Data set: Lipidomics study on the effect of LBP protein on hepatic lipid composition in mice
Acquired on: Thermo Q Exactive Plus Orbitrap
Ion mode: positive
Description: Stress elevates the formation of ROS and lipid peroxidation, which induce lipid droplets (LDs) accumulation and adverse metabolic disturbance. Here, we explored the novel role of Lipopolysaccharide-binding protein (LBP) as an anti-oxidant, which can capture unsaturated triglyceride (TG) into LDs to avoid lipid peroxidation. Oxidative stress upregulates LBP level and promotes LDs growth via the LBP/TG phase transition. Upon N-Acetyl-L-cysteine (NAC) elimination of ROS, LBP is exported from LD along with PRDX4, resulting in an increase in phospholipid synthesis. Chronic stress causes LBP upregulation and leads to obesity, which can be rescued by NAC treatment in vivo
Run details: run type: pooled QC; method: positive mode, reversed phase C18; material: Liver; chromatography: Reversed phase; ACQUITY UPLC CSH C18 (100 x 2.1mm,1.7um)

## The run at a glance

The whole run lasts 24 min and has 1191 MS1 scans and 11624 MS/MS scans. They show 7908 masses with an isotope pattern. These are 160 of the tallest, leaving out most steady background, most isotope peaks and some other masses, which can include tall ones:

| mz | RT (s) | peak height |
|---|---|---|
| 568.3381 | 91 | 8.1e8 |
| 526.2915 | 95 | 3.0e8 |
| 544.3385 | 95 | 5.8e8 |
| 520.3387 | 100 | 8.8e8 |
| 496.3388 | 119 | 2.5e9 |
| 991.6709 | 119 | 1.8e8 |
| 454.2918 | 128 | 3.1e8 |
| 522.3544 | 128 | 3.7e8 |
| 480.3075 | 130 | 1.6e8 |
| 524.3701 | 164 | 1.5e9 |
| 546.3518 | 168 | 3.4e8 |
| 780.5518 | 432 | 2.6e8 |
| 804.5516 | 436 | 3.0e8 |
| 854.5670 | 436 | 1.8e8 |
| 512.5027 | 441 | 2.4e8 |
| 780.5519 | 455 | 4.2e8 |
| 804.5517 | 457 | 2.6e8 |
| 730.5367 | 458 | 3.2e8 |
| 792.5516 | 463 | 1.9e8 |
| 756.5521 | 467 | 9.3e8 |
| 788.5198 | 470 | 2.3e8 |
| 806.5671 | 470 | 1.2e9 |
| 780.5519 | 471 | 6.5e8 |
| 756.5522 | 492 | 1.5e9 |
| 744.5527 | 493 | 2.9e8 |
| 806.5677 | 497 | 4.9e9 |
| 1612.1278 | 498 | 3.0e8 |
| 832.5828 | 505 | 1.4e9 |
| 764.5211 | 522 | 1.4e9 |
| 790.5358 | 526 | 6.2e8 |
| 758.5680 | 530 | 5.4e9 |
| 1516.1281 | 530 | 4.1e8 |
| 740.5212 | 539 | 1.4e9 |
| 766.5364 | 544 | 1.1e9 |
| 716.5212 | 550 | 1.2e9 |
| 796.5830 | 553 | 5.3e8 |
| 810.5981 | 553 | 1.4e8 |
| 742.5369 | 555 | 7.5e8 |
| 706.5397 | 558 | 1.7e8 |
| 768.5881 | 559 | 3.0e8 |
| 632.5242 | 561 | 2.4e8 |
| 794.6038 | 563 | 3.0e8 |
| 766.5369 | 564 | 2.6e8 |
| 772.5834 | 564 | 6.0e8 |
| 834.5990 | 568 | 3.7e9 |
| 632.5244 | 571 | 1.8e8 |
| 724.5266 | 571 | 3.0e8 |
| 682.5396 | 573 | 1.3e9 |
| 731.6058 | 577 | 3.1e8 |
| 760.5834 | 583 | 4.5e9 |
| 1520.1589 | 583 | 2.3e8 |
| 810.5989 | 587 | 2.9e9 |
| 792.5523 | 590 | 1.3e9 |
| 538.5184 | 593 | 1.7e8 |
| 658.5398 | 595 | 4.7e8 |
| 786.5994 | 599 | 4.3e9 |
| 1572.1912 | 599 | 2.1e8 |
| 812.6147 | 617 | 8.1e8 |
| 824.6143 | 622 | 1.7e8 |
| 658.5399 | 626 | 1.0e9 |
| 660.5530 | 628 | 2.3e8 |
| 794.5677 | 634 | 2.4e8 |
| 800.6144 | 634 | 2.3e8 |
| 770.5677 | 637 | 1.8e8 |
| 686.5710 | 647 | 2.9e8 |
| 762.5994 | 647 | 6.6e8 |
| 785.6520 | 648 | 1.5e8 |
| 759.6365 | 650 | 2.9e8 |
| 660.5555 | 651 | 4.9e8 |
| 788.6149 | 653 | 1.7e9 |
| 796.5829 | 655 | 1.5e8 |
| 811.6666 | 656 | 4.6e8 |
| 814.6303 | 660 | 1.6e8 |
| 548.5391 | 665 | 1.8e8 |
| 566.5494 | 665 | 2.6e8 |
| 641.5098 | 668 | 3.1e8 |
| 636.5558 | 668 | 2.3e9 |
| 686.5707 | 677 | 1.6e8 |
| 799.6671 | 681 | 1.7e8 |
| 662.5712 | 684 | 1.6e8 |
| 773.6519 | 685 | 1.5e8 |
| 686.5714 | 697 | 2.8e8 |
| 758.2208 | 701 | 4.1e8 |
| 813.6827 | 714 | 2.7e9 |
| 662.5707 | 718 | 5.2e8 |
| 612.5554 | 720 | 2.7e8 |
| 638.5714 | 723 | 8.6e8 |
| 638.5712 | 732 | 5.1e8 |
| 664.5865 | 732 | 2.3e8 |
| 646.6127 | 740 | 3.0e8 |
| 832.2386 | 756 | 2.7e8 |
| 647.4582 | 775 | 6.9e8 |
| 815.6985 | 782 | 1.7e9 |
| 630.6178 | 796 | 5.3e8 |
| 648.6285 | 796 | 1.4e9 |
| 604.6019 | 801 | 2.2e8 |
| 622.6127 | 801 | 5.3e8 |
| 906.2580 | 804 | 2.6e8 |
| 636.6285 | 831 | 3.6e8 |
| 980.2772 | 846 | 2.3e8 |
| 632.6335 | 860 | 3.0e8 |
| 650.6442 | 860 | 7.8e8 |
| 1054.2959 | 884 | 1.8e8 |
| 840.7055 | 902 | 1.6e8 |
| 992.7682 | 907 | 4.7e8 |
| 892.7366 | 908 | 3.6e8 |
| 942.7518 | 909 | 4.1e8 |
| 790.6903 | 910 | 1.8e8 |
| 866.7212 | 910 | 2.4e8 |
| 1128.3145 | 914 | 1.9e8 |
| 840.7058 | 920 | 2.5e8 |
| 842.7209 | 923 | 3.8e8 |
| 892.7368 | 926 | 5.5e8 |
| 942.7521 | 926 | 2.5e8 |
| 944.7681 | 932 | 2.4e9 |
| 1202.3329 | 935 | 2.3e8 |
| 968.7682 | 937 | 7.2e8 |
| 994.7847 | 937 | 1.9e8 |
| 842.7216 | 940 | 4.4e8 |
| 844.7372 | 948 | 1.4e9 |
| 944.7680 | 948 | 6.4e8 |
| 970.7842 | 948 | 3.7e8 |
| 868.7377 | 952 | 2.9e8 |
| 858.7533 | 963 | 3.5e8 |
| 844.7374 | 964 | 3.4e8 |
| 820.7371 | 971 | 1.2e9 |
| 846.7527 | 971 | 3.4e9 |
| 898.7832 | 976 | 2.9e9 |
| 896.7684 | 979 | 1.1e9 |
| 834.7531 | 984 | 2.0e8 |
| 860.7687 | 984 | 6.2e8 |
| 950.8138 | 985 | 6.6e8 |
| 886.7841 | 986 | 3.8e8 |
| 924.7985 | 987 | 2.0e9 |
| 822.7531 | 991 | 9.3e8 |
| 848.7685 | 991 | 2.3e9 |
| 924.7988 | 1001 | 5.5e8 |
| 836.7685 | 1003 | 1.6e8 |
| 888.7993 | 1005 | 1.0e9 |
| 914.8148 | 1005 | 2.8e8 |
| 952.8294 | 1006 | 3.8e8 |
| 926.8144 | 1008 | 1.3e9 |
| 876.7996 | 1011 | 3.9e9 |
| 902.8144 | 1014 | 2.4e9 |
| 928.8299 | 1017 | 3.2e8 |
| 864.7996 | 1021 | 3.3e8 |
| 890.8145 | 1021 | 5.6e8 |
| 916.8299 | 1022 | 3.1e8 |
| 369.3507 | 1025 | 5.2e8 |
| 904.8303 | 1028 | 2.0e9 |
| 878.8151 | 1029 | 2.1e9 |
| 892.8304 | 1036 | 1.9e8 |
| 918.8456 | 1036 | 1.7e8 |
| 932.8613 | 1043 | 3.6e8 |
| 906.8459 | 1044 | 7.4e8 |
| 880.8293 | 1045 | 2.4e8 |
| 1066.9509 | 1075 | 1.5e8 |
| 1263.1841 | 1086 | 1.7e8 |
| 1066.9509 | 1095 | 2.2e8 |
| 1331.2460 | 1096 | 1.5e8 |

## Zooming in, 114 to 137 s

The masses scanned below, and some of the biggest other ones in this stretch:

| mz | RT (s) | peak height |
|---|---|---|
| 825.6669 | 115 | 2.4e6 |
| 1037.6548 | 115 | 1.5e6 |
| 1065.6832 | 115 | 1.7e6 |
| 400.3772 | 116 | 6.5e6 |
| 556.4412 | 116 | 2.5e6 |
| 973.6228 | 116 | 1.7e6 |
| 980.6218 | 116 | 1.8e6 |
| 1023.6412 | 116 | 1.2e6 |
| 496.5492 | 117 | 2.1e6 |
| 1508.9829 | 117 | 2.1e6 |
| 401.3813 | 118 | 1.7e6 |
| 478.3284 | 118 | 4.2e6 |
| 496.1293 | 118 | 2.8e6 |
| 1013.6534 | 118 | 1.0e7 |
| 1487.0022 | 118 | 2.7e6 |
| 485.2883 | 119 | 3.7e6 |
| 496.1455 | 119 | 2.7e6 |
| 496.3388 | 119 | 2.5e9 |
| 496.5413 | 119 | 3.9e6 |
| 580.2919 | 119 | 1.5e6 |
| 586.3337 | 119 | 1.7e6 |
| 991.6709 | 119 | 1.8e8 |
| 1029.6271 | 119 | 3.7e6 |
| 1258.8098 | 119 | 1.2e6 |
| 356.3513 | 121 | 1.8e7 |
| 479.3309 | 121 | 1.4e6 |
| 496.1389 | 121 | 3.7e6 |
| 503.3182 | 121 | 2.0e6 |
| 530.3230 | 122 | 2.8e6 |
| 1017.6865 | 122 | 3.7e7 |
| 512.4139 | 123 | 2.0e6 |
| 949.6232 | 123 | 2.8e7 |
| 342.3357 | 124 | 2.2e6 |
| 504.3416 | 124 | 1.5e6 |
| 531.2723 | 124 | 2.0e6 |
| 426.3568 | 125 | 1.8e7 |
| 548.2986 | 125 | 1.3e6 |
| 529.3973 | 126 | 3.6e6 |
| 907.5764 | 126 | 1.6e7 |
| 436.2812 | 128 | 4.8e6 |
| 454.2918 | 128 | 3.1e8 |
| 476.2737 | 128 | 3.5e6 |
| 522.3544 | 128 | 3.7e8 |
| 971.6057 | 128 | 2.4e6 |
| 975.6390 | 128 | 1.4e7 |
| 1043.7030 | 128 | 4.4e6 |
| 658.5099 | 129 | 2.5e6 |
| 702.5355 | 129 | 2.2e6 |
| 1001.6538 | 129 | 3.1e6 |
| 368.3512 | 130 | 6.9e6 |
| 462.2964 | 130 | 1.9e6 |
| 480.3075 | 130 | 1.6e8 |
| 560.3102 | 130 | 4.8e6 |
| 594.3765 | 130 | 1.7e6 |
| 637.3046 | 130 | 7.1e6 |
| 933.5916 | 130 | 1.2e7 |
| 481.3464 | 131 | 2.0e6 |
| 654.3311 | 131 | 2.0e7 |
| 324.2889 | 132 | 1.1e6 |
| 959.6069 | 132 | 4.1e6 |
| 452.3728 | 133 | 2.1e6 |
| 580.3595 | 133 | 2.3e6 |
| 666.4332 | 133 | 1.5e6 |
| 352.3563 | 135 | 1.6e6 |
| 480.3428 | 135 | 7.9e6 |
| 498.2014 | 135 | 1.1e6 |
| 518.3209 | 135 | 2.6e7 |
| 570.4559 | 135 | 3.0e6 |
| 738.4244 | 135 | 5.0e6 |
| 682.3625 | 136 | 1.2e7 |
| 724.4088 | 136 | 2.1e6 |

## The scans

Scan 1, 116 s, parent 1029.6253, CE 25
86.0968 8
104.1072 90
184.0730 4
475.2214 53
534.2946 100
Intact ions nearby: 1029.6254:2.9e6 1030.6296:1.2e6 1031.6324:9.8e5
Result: Ion formula C48H100KN2O14P2+; adduct and structure open. Another ion of the same compound would help confirm this. Confidence 0.97.
Peak assignments: 86.0968 C5H12N+; 104.1072 C5H14NO+

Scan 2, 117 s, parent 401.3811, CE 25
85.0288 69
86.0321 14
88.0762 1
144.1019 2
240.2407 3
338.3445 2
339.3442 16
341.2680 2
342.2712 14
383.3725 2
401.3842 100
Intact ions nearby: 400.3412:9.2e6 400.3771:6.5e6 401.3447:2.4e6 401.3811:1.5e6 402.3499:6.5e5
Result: Tentative composition C24H50NO3+. The selected precursor is its M+1 isotope peak. Confidence 0.90. The spectrum may be mixed.

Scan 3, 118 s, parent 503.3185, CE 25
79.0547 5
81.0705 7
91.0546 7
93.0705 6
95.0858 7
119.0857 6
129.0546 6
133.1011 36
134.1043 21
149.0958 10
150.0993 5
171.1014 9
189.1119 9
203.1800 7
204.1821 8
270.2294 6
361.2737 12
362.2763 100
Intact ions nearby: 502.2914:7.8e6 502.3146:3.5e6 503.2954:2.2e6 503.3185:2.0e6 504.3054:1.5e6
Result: Tentative composition C29H44NO6+. The selected precursor is its M+1 isotope peak. The spectrum may be mixed.

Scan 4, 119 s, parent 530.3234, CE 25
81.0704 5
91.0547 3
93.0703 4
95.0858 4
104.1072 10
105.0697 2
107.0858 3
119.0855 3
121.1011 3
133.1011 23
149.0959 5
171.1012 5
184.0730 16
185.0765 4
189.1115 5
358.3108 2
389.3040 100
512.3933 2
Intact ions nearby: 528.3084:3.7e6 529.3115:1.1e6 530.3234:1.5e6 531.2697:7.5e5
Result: Ion formula C27H49NO7P+; adduct and structure open.

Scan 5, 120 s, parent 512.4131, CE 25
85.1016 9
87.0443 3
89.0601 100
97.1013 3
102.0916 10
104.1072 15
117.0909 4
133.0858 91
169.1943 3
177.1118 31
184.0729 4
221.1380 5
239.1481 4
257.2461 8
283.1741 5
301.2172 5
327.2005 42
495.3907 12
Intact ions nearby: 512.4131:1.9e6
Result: Tentatively Dodecylheptaglycol, CCCCCCCCCCCCOCCOCCOCCOCCOCCOCCOCCO or a related isomer (C26H54O8, [M+NH4]+). Confidence 0.69. Likely class: Organooxygen compounds.
Peak assignments: 85.1016 C6H13+; 89.0601 C4H9O2+; 117.0909 C6H13O2+; 133.0858 C6H13O3+; 177.1118 C8H17O4+; 221.1380 C10H21O5+; 495.3907 C26H55O8+ loss of NH3

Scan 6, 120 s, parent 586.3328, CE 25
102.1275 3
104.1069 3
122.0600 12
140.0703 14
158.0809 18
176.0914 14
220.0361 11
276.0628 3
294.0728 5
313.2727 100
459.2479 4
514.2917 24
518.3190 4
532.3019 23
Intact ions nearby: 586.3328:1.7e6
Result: Likely formula C26H52NO11P ([M+H]+, ion C26H53NO11P+). Confidence 0.71.
Peak assignments: 122.0600 C7H8NO+; 140.0703 C7H10NO2+; 158.0809 C7H12NO3+; 176.0914 C7H14NO4+; 220.0361 C11H8O5+•

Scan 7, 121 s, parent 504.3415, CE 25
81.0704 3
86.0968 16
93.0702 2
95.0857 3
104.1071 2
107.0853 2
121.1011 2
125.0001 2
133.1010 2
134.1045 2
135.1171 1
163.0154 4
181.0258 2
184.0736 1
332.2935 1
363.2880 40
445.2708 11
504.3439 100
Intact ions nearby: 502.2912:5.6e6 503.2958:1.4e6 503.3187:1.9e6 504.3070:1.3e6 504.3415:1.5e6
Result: Tentative composition C26H51NO6P+. This scan alone may not settle the call.

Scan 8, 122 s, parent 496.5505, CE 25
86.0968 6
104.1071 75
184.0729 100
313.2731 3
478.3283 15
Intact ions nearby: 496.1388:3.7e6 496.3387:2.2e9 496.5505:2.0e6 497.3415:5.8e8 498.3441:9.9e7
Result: Small ions: 104.1071 C5H14NO+, 86.0968 C5H12N+. Commonly read as 104.1071 (choline), though other structures fit. No confident formula. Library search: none. The spectrum may be mixed.

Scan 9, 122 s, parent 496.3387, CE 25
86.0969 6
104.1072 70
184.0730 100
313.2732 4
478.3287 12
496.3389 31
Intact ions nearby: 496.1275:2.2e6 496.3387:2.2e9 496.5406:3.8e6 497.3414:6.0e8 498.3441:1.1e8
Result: [M+H]+ of LPC 16:0, C24H50NO7P (rule-based lipid annotation). Branching and the place of the chain on the backbone are not determined.
Peak assignments: 86.0969 C5H12N+; 104.1072 C5H14NO+; 184.0730 C5H15NO4P+; 478.3287 C24H49NO6P+ loss of H2O; 496.3389 C24H51NO7P+ precursor

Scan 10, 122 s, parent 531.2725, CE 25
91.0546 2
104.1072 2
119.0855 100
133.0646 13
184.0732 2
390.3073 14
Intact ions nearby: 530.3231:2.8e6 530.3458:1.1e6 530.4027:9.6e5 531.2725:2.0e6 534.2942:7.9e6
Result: Formula candidates: C25H43N2O8S+ 0.50. If C25H43N2O8S+: peaks explained: 133.0646 C9H9O+, 119.0855 C9H11+. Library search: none.

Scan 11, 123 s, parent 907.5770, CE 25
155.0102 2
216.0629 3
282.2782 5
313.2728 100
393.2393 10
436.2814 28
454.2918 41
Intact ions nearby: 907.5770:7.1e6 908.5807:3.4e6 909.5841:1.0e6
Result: Ion formula C42H89N2O14P2+; adduct and structure open.

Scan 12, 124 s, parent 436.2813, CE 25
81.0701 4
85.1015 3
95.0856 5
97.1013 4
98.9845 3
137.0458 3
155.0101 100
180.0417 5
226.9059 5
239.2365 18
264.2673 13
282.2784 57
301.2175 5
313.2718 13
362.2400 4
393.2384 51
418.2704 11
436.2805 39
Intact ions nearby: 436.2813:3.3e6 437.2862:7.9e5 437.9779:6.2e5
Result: Appears at about the same time as scan 11, whose fragments include this mass, so it may be a piece broken off in the ion source. From this scan alone: Ion formula C21H43NO6P+; adduct and structure open. This scan alone may not settle the call.

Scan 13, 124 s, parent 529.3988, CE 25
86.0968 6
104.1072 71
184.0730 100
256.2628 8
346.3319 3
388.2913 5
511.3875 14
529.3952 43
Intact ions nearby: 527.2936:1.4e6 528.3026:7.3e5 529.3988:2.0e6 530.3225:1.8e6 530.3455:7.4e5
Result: Small ions: 104.1072 C5H14NO+, 86.0968 C5H12N+. Commonly read as 104.1072 (choline), though other structures fit. No confident formula. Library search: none.

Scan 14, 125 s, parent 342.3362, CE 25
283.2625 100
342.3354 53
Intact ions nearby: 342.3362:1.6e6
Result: Ion formula C21H44NO2+; adduct and structure open. This scan alone may not settle the call.

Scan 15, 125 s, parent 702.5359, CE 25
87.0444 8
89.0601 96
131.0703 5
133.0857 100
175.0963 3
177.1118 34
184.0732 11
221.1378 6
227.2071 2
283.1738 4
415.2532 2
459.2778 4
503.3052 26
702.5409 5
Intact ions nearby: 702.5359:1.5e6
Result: Likely formula C35H72O12 ([M+NH4]+, ion C35H76NO12+). Confidence 0.85. Likely class: Organooxygen compounds.
Ranked candidates for C35H72O12 [M+NH4]+: CCCCCCCCCCCCCOCCOCCOCCOCCOCCOCCOCCOCCOCCOCCOCCO: 0.46; CC(C)CCCCCCCCCCOCCOCCOCCOCCOCCOCCOCCOCCOCCOCCOCCO: 0.04; not listed: 0.50
Peak assignments: 87.0444 C4H7O2+; 89.0601 C4H9O2+; 131.0703 C6H11O3+; 133.0857 C6H13O3+; 177.1118 C8H17O4+; 503.3052 C22H47O12+ loss of C13H29N; 702.5409 C35H76NO12+ precursor

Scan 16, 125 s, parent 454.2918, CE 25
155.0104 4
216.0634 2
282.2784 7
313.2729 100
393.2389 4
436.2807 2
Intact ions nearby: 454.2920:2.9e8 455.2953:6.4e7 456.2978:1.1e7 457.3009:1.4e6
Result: Level 3: LPE 16:0 | C21H44NO7P | [M+H]+.
Peak assignments: 155.0104 C3H8O5P+

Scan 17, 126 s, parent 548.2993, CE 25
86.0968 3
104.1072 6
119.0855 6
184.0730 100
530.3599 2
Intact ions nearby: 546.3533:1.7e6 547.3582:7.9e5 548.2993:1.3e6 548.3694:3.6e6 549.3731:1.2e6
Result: Formula candidates: C33H42NO6+ 0.58. If C33H42NO6+: fragment formulas: 119.0855 C9H11+, 104.1072 C5H14NO+. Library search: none. The spectrum may be mixed.

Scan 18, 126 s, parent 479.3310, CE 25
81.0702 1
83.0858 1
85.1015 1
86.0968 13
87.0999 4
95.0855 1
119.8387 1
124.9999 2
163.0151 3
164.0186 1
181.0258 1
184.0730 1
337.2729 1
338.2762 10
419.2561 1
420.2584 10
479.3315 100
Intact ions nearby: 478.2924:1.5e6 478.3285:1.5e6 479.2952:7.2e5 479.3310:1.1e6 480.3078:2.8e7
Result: Ion formula C24H49NO6P+; adduct and structure open. The selected precursor is its M+1 isotope peak.

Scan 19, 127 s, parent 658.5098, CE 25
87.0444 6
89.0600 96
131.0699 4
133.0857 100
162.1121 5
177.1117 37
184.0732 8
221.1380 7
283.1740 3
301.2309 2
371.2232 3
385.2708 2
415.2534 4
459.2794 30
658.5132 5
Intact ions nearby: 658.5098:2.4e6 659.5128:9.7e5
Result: Likely formula C33H68O11 ([M+NH4]+, ion C33H72NO11+). Confidence 0.77. Likely class: Organooxygen compounds.
Ranked candidates for C33H68O11 [M+NH4]+: C13-Alcohol-10-ethoxylate, CCCCCCCCCCCCCOCCOCCOCCOCCOCCOCCOCCOCCOCCOCCO: 0.23; CCCCCCCCCCCC(C)OCCOCCOCCOCCOCCOCCOCCOCCOCCOCCO: 0.20; CC(C)CCCCCCCCCCOCCOCCOCCOCCOCCOCCOCCOCCOCCOCCO: 0.05; not listed: 0.52
Peak assignments: 87.0444 C4H7O2+; 89.0600 C4H9O2+; 131.0699 C6H11O3+; 133.0857 C6H13O3+; 162.1121 C7H16NO3+; 177.1117 C8H17O4+; 221.1380 C10H21O5+; 459.2794 C20H43O11+ loss of C13H29N; 658.5132 C33H72NO11+ precursor

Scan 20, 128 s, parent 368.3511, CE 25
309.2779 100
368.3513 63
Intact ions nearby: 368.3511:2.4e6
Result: Ion formula C23H46NO2+; adduct and structure open. This scan alone may not settle the call.

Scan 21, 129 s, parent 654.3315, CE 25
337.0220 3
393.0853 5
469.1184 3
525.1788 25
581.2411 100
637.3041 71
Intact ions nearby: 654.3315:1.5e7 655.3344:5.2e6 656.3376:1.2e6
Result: Tentative composition C33H54NO8P2+.

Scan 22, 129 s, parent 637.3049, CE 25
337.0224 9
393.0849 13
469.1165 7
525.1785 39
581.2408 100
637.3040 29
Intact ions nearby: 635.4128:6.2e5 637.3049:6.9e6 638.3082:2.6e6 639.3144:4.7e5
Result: Appears at about the same time as scan 21, whose fragments include this mass, so it may be a piece formed before the scan. Going by this scan only: Tentative composition C33H51O8P2+. Another ion of the same compound would help confirm this.

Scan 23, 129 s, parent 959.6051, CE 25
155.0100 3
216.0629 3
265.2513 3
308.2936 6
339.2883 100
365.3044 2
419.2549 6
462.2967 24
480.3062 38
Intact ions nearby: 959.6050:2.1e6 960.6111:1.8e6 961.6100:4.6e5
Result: Tentative composition C46H93N2O14P2+.

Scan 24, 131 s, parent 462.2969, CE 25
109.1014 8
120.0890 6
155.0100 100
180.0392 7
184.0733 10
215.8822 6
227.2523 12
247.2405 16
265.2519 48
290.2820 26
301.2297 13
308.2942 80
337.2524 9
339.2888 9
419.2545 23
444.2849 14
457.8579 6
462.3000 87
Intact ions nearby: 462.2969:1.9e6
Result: Comes out with scan 23, which has this ion among its fragments, so it may be a piece broken off in the ion source. From this scan alone: Tentative composition C23H45NO6P+. Another ion of the same compound would help confirm this. Confidence 0.87.
Peak assignments: 109.1014 C8H13+; 155.0100 C3H8O5P+; 184.0733 C5H15NO4P+; 308.2942 C20H38NO+ loss of C3H7O5P; 337.2524 C17H38O4P+ loss of C6H7NO2; 339.2888 C21H39O3+ loss of C2H6NO3P; 462.3000 C23H45NO6P+ precursor

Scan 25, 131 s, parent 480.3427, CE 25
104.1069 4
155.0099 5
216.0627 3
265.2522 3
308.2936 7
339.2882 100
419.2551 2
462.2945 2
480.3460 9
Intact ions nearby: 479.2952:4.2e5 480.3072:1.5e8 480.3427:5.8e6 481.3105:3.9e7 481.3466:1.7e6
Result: Tentative composition C24H51NO6P+. The spectrum may be mixed.

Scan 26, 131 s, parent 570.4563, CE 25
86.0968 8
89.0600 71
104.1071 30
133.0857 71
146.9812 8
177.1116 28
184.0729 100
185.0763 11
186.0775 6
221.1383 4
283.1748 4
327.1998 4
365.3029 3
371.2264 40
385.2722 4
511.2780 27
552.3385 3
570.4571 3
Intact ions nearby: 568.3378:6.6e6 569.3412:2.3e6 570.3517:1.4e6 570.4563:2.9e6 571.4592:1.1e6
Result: Small ions: 104.1071 C5H14NO+, 89.0600 C4H9O2+, 86.0968 C5H12N+. Commonly read as 104.1071 (choline), 89.0600 (polyethylene glycol unit), though other structures fit. No confident formula. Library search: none.

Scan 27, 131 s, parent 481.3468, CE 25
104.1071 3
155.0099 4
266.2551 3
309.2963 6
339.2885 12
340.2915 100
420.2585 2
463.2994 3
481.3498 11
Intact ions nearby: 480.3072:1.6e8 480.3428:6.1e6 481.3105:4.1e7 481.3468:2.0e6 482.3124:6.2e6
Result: Ion formula C24H51NO6P+; adduct and structure open. The selected precursor is its M+1 isotope peak. The spectrum may be mixed.

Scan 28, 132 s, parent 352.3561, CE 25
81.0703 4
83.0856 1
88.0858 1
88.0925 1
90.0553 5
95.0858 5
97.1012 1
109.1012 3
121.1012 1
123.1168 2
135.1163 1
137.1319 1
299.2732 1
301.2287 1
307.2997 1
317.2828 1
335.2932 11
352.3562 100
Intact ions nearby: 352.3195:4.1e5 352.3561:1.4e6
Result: Small ions: 123.1168 C9H15+, 121.1012 C9H13+, 109.1012 C8H13+, 97.1012 C7H13+, 95.0858 C7H11+, 90.0553 C3H8NO2+, 83.0856 C6H11+, 81.0703 C6H9+. No confident formula. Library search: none.

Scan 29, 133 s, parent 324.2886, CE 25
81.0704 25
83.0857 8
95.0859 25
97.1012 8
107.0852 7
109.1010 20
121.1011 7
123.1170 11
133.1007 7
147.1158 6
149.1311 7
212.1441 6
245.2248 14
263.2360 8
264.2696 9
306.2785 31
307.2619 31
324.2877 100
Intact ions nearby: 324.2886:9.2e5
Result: Mass differences fit H2O to 306.2785, C2H4O2 to 264.2696. Small ions: 123.1170 C9H15+, 121.1011 C9H13+, 109.1010 C8H13+, 107.0852 C8H11+, 97.1012 C7H13+, 95.0859 C7H11+, 83.0857 C6H11+, 81.0704 C6H9+. No confident formula. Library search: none.

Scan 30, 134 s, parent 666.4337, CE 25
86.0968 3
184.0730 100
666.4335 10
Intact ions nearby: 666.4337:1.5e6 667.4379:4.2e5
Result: A weak lead: PC 25:1;O2, C33H64NO10P, [M+H]+. This scan alone may not settle the call. Confidence 0.65.
Peak assignments: 184.0730 C5H15NO4P+; 666.4335 C33H65NO10P+ precursor

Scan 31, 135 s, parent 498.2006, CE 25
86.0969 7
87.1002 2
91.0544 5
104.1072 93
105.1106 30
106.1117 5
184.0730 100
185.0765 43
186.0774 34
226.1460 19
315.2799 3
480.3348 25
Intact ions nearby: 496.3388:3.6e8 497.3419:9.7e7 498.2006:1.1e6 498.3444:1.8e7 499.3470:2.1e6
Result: Small ions: 104.1072 C5H14NO+, 86.0969 C5H12N+. Commonly read as 104.1072 (choline), though other structures fit. No confident formula. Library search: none. The spectrum may be mixed.

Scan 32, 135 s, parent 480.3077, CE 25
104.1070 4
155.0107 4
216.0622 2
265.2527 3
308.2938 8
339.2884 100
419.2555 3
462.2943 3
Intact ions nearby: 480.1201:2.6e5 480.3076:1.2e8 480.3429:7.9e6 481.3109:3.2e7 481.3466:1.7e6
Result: Level 3: LPE 18:1 | C23H46NO7P | [M+H]+.

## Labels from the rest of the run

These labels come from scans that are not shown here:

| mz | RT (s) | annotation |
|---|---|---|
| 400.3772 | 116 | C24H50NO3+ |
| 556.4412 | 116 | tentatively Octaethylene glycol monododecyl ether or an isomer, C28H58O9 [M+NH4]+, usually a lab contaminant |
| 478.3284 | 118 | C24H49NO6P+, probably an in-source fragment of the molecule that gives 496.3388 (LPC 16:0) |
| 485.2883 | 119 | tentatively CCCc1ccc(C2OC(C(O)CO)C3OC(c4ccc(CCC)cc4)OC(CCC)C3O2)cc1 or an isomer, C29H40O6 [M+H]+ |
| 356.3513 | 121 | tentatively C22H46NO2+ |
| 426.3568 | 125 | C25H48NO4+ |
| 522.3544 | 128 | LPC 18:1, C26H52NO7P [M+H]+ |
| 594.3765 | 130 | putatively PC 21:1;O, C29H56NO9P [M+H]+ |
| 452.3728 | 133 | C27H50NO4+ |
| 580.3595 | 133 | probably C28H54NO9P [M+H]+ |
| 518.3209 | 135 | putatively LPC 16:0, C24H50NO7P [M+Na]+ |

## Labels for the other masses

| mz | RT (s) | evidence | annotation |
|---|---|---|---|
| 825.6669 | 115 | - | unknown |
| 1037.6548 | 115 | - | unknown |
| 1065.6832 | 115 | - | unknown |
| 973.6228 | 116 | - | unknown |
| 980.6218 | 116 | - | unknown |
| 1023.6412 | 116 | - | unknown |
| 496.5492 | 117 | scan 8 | unknown |
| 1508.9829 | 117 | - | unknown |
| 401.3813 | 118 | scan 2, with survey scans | probably an isotope peak of 400.3772 |
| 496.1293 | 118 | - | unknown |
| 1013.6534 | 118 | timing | probably [2M+Na]+ of the molecule that gives 496.3388 (LPC 16:0) |
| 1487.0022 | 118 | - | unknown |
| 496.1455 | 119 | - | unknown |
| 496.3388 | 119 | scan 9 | LPC 16:0, C24H50NO7P [M+H]+ |
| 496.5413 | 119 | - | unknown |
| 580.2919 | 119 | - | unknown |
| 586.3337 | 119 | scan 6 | probably C26H52NO11P [M+H]+ |
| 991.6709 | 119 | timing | probably [2M+H]+ of the molecule that gives 496.3388 (LPC 16:0) |
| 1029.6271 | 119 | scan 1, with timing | probably [2M+K]+ of the molecule that gives 496.3388 (LPC 16:0) |
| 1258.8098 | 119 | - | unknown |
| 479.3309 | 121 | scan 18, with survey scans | probably an isotope peak of 478.3284 |
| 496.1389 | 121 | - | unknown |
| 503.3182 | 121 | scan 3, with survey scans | probably an isotope peak of 502.3144 |
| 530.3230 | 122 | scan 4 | probably C27H49NO7P+ |
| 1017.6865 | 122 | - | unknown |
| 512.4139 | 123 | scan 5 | tentatively Dodecylheptaglycol or an isomer, C26H54O8 [M+NH4]+, usually a lab contaminant |
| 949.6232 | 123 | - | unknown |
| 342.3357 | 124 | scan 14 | probably C21H44NO2+ |
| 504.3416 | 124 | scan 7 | tentatively C26H51NO6P+ |
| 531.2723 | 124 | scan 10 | unknown |
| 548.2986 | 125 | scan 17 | unknown |
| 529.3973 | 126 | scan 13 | unknown |
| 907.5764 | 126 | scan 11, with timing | probably [2M+H]+ of the molecule that gives 454.2918 (LPE 16:0) |
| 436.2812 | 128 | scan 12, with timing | probably [M+H-H2O]+ of the molecule that gives 454.2918 (LPE 16:0) |
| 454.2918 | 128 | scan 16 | LPE 16:0, C21H44NO7P [M+H]+ |
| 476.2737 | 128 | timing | probably [M+Na]+ of the molecule that gives 454.2918 (LPE 16:0) |
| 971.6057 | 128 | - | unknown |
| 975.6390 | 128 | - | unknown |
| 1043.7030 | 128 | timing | probably [2M+H]+ of the molecule that gives 522.3544 (LPC 18:1) |
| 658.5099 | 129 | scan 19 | probably C33H68O11 [M+NH4]+ |
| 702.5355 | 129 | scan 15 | probably C35H72O12 [M+NH4]+ |
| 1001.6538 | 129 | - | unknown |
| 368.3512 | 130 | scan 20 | probably C23H46NO2+ |
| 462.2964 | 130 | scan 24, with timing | probably [M+H-H2O]+ of the molecule that gives 480.3075 (LPE 18:1) |
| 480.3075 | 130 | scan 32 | LPE 18:1, C23H46NO7P [M+H]+ |
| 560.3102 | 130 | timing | probably [M+K]+ of the molecule that gives 522.3544 (LPC 18:1) |
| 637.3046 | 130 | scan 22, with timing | C33H51O8P2+, probably an in-source fragment of the molecule that gives 654.3311 (tentatively C33H54NO8P2+) |
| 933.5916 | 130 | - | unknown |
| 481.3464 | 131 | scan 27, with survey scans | probably an isotope peak of 480.3428 |
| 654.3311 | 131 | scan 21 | tentatively C33H54NO8P2+ |
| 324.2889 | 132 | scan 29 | unknown |
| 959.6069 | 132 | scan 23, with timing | probably [2M+H]+ of the molecule that gives 480.3075 (LPE 18:1) |
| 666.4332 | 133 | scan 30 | tentatively PC 25:1;O2, C33H64NO10P [M+H]+ |
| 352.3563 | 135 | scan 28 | unknown |
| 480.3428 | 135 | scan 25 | tentatively C24H51NO6P+ (the spectrum may be mixed) |
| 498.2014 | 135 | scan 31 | unknown |
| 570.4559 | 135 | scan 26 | unknown |
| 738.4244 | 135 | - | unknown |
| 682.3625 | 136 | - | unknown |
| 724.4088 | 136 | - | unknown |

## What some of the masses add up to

- At 119 s, 5 masses probably come from one molecule, LPC 16:0 (C24H50NO7P): 496.3388 [M+H]+, 991.6709 [2M+H]+, 1013.6534 [2M+Na]+, 1029.6271 [2M+K]+ and 478.3284 fragment.
- At 128 s, 4 masses probably come from one molecule, LPE 16:0 (C21H44NO7P): 454.2918 [M+H]+, 476.2737 [M+Na]+, 436.2812 [M+H-H2O]+ and 907.5764 [2M+H]+.
- At 128 s, 3 masses probably come from one molecule, LPC 18:1 (C26H52NO7P): 522.3544 [M+H]+, 560.3102 [M+K]+ and 1043.7030 [2M+H]+.
- At 130 s, 3 masses probably come from one molecule, LPE 18:1 (C23H46NO7P): 480.3075 [M+H]+, 462.2964 [M+H-H2O]+ and 959.6069 [2M+H]+.